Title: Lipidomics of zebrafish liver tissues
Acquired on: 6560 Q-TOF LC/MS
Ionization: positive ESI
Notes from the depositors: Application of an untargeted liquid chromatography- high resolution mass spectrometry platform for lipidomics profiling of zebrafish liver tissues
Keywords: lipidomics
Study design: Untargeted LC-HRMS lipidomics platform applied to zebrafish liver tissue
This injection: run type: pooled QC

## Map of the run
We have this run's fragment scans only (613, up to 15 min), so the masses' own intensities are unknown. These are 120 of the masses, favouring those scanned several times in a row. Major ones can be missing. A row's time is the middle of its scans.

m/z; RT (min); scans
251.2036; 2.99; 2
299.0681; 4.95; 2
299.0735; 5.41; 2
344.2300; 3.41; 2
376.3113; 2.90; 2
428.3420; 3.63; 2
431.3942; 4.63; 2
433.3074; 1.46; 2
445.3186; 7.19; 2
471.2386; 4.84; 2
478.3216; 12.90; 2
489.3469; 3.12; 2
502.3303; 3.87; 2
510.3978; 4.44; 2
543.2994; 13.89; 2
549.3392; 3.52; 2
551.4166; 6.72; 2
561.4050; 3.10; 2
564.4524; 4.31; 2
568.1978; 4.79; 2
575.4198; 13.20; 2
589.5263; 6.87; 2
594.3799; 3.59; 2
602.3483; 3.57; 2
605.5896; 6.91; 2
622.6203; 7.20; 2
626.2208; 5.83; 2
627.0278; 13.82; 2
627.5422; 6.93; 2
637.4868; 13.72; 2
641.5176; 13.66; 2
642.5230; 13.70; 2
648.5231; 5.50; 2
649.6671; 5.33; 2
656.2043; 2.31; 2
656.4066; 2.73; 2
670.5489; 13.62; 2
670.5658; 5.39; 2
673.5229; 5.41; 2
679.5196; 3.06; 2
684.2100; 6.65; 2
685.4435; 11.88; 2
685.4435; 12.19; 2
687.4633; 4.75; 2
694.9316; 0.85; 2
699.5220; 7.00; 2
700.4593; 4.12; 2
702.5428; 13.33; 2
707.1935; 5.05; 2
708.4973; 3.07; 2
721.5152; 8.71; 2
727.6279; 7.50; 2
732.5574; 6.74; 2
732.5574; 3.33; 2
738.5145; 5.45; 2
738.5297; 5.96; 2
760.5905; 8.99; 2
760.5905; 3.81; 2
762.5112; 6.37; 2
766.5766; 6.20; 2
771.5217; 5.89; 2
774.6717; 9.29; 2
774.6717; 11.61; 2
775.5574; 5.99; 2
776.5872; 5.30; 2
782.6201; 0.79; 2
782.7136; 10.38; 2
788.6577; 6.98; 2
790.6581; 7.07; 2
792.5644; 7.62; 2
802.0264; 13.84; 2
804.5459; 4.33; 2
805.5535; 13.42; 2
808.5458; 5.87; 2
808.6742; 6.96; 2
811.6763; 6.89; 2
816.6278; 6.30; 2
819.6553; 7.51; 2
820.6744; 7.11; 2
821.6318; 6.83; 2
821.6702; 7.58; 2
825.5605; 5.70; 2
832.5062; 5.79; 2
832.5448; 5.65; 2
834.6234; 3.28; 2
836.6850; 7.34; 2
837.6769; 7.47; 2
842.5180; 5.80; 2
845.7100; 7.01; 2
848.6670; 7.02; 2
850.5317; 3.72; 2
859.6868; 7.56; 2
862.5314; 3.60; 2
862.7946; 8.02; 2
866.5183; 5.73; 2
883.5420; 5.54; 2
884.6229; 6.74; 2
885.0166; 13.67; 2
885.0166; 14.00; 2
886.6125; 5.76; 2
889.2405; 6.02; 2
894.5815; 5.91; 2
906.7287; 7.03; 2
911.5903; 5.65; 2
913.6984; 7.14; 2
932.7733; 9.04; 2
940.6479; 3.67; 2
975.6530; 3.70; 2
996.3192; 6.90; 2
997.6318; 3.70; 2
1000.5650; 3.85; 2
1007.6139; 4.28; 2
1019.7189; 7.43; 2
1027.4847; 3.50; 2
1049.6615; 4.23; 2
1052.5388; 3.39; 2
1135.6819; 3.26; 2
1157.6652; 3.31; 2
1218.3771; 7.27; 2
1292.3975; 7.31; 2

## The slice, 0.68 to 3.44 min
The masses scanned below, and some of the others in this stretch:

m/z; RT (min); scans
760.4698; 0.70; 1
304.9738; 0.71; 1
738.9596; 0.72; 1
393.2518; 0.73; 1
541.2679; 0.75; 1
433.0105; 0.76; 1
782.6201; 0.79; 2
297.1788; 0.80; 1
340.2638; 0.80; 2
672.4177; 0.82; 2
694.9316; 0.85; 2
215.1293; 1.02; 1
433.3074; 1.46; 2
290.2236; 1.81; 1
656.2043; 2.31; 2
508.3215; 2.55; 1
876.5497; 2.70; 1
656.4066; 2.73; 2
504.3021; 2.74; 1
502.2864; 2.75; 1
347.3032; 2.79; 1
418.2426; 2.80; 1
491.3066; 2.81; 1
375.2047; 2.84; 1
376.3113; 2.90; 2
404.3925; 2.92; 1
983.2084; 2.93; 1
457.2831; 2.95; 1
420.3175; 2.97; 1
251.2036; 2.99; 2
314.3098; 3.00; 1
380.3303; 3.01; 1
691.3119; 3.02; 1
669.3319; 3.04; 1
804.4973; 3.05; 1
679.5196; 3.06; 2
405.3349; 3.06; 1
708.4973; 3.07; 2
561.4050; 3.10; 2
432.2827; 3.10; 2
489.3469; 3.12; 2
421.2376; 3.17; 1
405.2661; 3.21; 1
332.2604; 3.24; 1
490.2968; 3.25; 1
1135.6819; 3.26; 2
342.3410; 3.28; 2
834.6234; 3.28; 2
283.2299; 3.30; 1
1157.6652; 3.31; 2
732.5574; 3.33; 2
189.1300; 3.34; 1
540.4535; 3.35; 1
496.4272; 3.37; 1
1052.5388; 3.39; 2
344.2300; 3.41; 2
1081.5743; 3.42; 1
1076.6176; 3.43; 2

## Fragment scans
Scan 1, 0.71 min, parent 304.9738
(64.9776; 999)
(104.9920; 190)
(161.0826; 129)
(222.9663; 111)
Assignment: Reads as inorganic or metal-containing ion.

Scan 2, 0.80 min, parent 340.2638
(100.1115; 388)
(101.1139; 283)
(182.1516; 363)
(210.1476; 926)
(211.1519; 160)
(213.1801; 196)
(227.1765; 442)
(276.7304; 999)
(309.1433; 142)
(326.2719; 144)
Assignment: Low-mass fragments fit 100.1115 C6H14N+.

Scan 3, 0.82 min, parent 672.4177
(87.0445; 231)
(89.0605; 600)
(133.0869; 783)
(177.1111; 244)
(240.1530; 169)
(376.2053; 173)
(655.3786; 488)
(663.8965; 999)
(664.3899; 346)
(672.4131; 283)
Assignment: Low-mass fragments fit 89.0605 C4H9O2+, 87.0445 C4H7O2+. Often a marker: 89.0605 (polyethylene glycol unit); isomers are possible.

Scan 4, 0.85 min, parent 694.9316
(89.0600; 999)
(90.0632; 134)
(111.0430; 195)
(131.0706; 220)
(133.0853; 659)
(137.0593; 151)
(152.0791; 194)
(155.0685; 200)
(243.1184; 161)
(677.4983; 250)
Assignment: Low-mass fragments fit 131.0706 C6H11O3+, 89.0600 C4H9O2+. Often a marker: 89.0600 (polyethylene glycol unit); isomers are possible.

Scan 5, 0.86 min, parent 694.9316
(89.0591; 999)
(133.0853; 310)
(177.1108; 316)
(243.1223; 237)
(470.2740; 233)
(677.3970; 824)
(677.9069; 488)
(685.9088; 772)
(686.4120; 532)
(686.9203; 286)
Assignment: Low-mass fragments fit 89.0591 C4H9O2+. Often a marker: 89.0591 (polyethylene glycol unit); isomers are possible.

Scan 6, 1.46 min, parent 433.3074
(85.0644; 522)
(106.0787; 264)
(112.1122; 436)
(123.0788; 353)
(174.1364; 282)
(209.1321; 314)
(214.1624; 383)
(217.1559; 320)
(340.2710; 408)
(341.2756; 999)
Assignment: Low-mass fragments fit 112.1122 C7H14N+.

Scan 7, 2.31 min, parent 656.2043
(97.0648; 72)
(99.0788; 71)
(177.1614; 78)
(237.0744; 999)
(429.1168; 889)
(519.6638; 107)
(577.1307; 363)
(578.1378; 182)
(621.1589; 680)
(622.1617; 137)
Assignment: Losses from the precursor: H2O + NH3 to 621.1589.

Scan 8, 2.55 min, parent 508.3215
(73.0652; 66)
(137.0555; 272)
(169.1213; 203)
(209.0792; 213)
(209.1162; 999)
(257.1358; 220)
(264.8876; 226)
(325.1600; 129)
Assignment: Low-mass fragments fit 73.0652 C4H9O+. Tentative formulas, best first: C30H42N3O4+ 0.10.

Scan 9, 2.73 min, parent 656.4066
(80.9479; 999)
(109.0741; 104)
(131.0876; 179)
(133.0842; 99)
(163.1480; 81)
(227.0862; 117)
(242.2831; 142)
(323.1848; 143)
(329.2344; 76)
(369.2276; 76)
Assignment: Tentative composition C34H58NO11+. This scan alone may not settle the call. Some main peaks are unassigned, so the spectrum may be mixed.

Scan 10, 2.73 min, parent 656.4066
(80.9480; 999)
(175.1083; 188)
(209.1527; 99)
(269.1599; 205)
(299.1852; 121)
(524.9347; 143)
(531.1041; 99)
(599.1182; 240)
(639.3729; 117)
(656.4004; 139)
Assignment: Tentative composition C34H58NO11+. This scan alone may not settle the call. Some main peaks are unassigned, so the spectrum may be mixed.

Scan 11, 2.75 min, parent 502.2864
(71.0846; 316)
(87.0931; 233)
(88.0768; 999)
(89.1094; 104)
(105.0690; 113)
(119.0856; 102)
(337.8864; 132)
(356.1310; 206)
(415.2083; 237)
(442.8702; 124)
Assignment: Low-mass fragments fit 119.0856 C9H11+, 71.0846 C5H11+.

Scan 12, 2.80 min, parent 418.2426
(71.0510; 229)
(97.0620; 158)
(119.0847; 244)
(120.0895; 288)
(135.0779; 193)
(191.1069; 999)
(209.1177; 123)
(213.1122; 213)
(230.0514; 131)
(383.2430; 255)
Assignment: Low-mass fragments fit 119.0847 C9H11+.

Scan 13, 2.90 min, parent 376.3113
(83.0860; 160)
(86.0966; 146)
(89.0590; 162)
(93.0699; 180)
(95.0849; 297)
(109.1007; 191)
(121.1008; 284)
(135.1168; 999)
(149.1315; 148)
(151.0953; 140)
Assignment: Ion C20H42NO5+, likely [M+NH4]+ of C20H38O5; structure open.
Annotated peaks: 151.0953 C6H15O4+; 149.1315 C11H17+; 135.1168 C10H15+; 121.1008 C9H13+; 109.1007 C8H13+; 95.0849 C7H11+; 93.0699 C7H9+; 83.0860 C6H11+

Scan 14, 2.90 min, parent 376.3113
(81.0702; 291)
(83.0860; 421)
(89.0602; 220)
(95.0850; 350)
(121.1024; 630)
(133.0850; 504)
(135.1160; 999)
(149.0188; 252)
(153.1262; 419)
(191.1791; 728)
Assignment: Ion C20H42NO5+, likely [M+NH4]+ of C20H38O5; structure open.
Annotated peaks: 191.1791 C14H23+; 153.1262 C10H17O+; 135.1160 C10H15+; 95.0850 C7H11+; 83.0860 C6H11+; 81.0702 C6H9+

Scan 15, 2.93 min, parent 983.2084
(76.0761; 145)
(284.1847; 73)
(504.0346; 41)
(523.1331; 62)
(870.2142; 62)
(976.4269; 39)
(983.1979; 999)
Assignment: Ion formula C50H40NaO20+; adduct and structure open. Another ion of the same compound would help confirm this.

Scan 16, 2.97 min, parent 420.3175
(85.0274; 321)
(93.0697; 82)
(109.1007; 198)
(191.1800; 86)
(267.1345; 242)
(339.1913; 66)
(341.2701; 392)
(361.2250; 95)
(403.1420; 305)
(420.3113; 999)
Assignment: Low-mass fragments fit 109.1007 C8H13+, 93.0697 C7H9+.

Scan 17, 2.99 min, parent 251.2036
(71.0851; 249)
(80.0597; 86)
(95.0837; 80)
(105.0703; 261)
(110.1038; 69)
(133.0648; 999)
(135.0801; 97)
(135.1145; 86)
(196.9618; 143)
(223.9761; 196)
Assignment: Tentative composition C16H27O2+.
Ranked candidates for C16H26O2 [M+H]+: 2-methoxy-4-(3-methylbutoxymethyl)-1-propan-2-ylbenzene, COc1cc(COCCC(C)C)ccc1C(C)C (0.13); Triton X-100, CC(C)(C)CC(C)(C)c1ccc(OCCO)cc1 (0.09); not listed (0.78)
Annotated peaks: 135.0801 C9H11O+; 133.0648 C9H9O+; 105.0703 C8H9+; 71.0851 C5H11+

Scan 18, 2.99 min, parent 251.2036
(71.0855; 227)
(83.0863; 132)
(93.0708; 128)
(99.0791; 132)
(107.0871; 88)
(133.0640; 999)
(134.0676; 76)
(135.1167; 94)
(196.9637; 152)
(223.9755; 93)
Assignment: Tentative composition C16H27O2+. This scan alone may not settle the call.
Ranked candidates for C16H26O2 [M+H]+: 2-methoxy-4-(3-methylbutoxymethyl)-1-propan-2-ylbenzene, COc1cc(COCCC(C)C)ccc1C(C)C (0.09); Triton X-100, CC(C)(C)CC(C)(C)c1ccc(OCCO)cc1 (0.07); not listed (0.84)
Annotated peaks: 135.1167 C10H15+; 133.0640 C9H9O+; 93.0708 C7H9+; 83.0863 C6H11+; 71.0855 C5H11+

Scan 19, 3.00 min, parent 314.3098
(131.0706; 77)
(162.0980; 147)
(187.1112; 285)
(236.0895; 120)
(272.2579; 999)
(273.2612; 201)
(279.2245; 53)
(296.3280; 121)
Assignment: Ion formula C19H40NO2+; adduct and structure open. This scan alone may not settle the call.
Annotated peaks: 272.2579 C16H34NO2+ (C3H6 lost)

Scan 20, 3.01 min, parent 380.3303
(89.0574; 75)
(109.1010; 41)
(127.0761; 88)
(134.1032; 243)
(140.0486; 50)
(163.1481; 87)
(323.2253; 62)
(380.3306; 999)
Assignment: Low-mass fragments fit 163.1481 C12H19+, 127.0761 C7H11O2+, 109.1010 C8H13+.

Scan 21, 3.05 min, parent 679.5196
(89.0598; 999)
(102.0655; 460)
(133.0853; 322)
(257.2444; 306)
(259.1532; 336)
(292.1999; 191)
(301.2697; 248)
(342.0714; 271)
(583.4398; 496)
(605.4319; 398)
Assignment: Tentative composition C40H71O8+. This scan alone may not settle the call.

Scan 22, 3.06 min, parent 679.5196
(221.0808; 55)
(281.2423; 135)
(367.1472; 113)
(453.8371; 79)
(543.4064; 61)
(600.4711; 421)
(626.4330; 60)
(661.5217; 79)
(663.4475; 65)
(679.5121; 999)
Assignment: Tentative composition C40H71O8+. This scan alone may not settle the call.

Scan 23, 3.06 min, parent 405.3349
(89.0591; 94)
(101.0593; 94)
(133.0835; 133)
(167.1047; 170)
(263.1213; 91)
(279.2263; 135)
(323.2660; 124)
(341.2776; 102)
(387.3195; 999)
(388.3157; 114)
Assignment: Losses from the precursor: H2O to 387.3195. Low-mass fragments fit 89.0591 C4H9O2+.

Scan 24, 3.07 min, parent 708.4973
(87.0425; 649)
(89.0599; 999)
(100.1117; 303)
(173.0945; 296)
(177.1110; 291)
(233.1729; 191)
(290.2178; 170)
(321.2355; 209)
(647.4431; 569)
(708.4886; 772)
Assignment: Low-mass fragments fit 100.1117 C6H14N+, 89.0599 C4H9O2+. Often a marker: 89.0599 (polyethylene glycol unit); isomers are possible.

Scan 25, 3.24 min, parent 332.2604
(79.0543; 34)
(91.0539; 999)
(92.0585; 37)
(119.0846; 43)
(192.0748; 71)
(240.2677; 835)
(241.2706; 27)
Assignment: Tentative formulas, best first: C21H34NO2+ 0.80. Top candidate: [M+H]+ of C21H33NO2. Under C21H34NO2+: assigned product ions: 119.0846 C9H11+, 91.0539 C7H7+.

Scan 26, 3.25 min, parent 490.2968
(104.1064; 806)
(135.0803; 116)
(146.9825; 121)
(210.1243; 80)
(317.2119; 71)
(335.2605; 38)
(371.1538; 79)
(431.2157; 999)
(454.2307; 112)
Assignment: [M+Na]+ of LPC 14:0, C22H46NO7P.
Annotated peaks: 431.2157 C19H37NaO7P+ (C3H9N lost); 317.2119 C20H29O3+; 146.9825 C2H5NaO4P+; 135.0803 C9H11O+; 104.1064 C5H14NO+

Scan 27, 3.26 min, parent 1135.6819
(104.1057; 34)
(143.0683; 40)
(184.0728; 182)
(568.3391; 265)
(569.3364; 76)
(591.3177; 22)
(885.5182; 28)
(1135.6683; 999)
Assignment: Tentative composition C60H101N2O14P2+.

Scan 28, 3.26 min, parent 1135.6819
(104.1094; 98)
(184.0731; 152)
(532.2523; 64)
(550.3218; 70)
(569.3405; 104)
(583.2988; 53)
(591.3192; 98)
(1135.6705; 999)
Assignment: Ion formula C60H101N2O14P2+; adduct and structure open. Another ion of the same compound would help confirm this.

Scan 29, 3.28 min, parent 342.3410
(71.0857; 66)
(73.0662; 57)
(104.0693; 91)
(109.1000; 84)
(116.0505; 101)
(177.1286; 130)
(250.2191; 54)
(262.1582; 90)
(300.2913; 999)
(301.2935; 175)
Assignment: Ion formula C21H44NO2+; adduct and structure open. This scan alone may not settle the call.
Annotated peaks: 300.2913 C18H38NO2+ (C3H6 lost); 109.1000 C8H13+; 71.0857 C5H11+

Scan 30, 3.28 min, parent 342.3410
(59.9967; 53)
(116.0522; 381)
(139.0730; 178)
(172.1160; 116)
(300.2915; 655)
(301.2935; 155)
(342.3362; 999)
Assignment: Ion formula C21H44NO2+; adduct and structure open. This scan alone may not settle the call.

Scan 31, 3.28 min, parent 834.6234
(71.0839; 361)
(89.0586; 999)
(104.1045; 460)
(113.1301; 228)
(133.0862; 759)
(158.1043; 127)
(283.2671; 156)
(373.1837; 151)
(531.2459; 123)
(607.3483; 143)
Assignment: [M+NH4]+ of C41H84O15; a weak lead is CCCCCCCCCCCCCOCCOCCOCCOCCOCCOCCOCCOCCOCCOCCOCCOCCOCCOCCO or something close to it.
Annotated peaks: 373.1837 C18H29O8+; 133.0862 C6H13O3+; 89.0586 C4H9O2+

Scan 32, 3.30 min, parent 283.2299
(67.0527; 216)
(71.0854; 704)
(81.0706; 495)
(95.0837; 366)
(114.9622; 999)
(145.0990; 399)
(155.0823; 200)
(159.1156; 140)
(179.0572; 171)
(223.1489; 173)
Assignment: Low-mass fragments fit 81.0706 C6H9+, 71.0854 C5H11+.

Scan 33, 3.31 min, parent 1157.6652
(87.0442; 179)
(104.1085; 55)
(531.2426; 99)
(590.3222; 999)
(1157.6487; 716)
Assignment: Ion formula C60H100N2NaO14P2+; adduct and structure open. Another ion of the same compound would help confirm this. Some main peaks are unassigned, so the spectrum may be mixed.

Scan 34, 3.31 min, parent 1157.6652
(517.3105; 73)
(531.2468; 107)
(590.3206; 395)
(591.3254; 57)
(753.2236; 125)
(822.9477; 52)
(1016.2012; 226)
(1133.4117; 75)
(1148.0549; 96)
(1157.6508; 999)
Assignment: Tentative composition C60H100N2NaO14P2+. Another ion of the same compound would help confirm this.

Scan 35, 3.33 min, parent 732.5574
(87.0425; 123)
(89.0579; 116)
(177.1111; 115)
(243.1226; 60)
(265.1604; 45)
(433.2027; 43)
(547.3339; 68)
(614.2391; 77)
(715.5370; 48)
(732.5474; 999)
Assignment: Tentative composition C36H78NO13+. This scan alone may not settle the call.

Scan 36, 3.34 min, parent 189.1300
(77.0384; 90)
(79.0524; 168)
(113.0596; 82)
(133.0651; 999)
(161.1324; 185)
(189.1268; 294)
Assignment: Tentative composition C13H17O+.
Ranked candidates for C13H16O [M+H]+: 1-(4-ethylphenyl)-3-methylbut-3-en-1-one, C=C(C)CC(=O)c1ccc(CC)cc1 (0.11); not listed (0.89)
Annotated peaks: 189.1268 precursor; 161.1324 C12H17+ (CO lost); 133.0651 C9H9O+ (C4H8 lost); 77.0384 C6H5+

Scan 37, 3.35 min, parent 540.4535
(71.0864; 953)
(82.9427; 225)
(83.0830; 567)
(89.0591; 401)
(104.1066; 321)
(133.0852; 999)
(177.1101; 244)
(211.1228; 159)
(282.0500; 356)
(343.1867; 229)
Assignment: Tentative composition C28H62NO8+.
Annotated peaks: 71.0864 C5H11+

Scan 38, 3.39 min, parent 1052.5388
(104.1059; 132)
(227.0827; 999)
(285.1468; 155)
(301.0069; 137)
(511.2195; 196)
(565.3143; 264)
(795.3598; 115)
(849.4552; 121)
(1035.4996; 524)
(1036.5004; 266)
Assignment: Losses from the precursor: NH3 to 1035.4996, C8H13NO5 to 849.4552. Low-mass fragments fit 104.1059 C5H14NO+.

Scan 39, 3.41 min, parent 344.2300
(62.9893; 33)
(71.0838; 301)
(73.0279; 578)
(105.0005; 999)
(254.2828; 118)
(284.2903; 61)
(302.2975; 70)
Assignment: [M+NH4]+ of C18H30O3S; a weak lead is Dodecylbenzenesulfonic acid, CCCCCCCCCCCCc1ccc(S(=O)(=O)O)cc1 or something close to it. Likely class: Benzene and substituted derivatives. This scan alone may not settle the call.
Ranked candidates for C18H30O3S [M+NH4]+: Dodecylbenzenesulfonic acid, CCCCCCCCCCCCc1ccc(S(=O)(=O)O)cc1 (0.33); 2-dodecylbenzenesulfonic acid, CCCCCCCCCCCCc1ccccc1S(=O)(=O)O (0.04); not listed (0.63)
Annotated peaks: 105.0005 C3H5O2S+; 73.0279 C3H5O2+

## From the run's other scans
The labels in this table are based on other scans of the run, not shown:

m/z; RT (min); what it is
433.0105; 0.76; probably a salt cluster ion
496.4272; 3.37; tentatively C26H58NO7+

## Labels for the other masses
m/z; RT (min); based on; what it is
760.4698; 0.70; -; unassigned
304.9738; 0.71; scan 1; probably an inorganic or metal-containing ion
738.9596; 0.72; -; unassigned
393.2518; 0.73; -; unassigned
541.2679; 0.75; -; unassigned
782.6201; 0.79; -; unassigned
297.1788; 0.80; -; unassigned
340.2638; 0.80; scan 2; unassigned
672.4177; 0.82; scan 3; unassigned
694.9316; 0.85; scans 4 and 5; unassigned
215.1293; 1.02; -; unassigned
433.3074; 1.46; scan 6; unassigned
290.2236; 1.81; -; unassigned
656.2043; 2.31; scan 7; unassigned
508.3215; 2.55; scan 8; unassigned
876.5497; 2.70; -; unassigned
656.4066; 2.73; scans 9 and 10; tentatively C34H58NO11+ (the spectrum may be mixed)
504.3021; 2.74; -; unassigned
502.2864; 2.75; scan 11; unassigned
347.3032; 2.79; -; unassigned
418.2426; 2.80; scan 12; unassigned
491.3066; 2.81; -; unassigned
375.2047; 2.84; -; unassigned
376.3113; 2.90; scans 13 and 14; probably C20H38O5 [M+NH4]+
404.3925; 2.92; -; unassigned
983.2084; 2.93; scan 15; probably C50H40NaO20+
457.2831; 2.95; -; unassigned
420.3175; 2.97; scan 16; unassigned
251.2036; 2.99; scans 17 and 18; tentatively C16H27O2+
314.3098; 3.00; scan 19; probably C19H40NO2+
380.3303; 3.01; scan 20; unassigned
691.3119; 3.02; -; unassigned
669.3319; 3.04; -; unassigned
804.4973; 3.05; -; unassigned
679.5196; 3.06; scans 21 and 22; tentatively C40H71O8+
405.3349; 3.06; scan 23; unassigned
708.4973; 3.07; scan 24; unassigned
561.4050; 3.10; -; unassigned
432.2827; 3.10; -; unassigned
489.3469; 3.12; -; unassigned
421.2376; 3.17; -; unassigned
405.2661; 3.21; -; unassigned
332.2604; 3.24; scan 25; unassigned
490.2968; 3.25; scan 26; LPC 14:0, C22H46NO7P [M+Na]+
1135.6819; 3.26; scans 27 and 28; tentatively C60H101N2O14P2+
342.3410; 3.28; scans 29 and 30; probably C21H44NO2+
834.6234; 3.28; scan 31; tentatively CCCCCCCCCCCCCOCCOCCOCCOCCOCCOCCOCCOCCOCCOCCOCCOCCOCCOCCO or an isomer, C41H84O15 [M+NH4]+, usually a lab contaminant
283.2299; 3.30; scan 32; unassigned
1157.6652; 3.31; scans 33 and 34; probably C60H100N2NaO14P2+ (the spectrum may be mixed)
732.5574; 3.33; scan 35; tentatively C36H78NO13+
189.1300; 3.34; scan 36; tentatively C13H17O+
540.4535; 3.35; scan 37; tentatively C28H62NO8+
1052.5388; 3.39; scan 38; unassigned
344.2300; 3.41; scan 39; tentatively Dodecylbenzenesulfonic acid or an isomer, C18H30O3S [M+NH4]+, usually a lab contaminant
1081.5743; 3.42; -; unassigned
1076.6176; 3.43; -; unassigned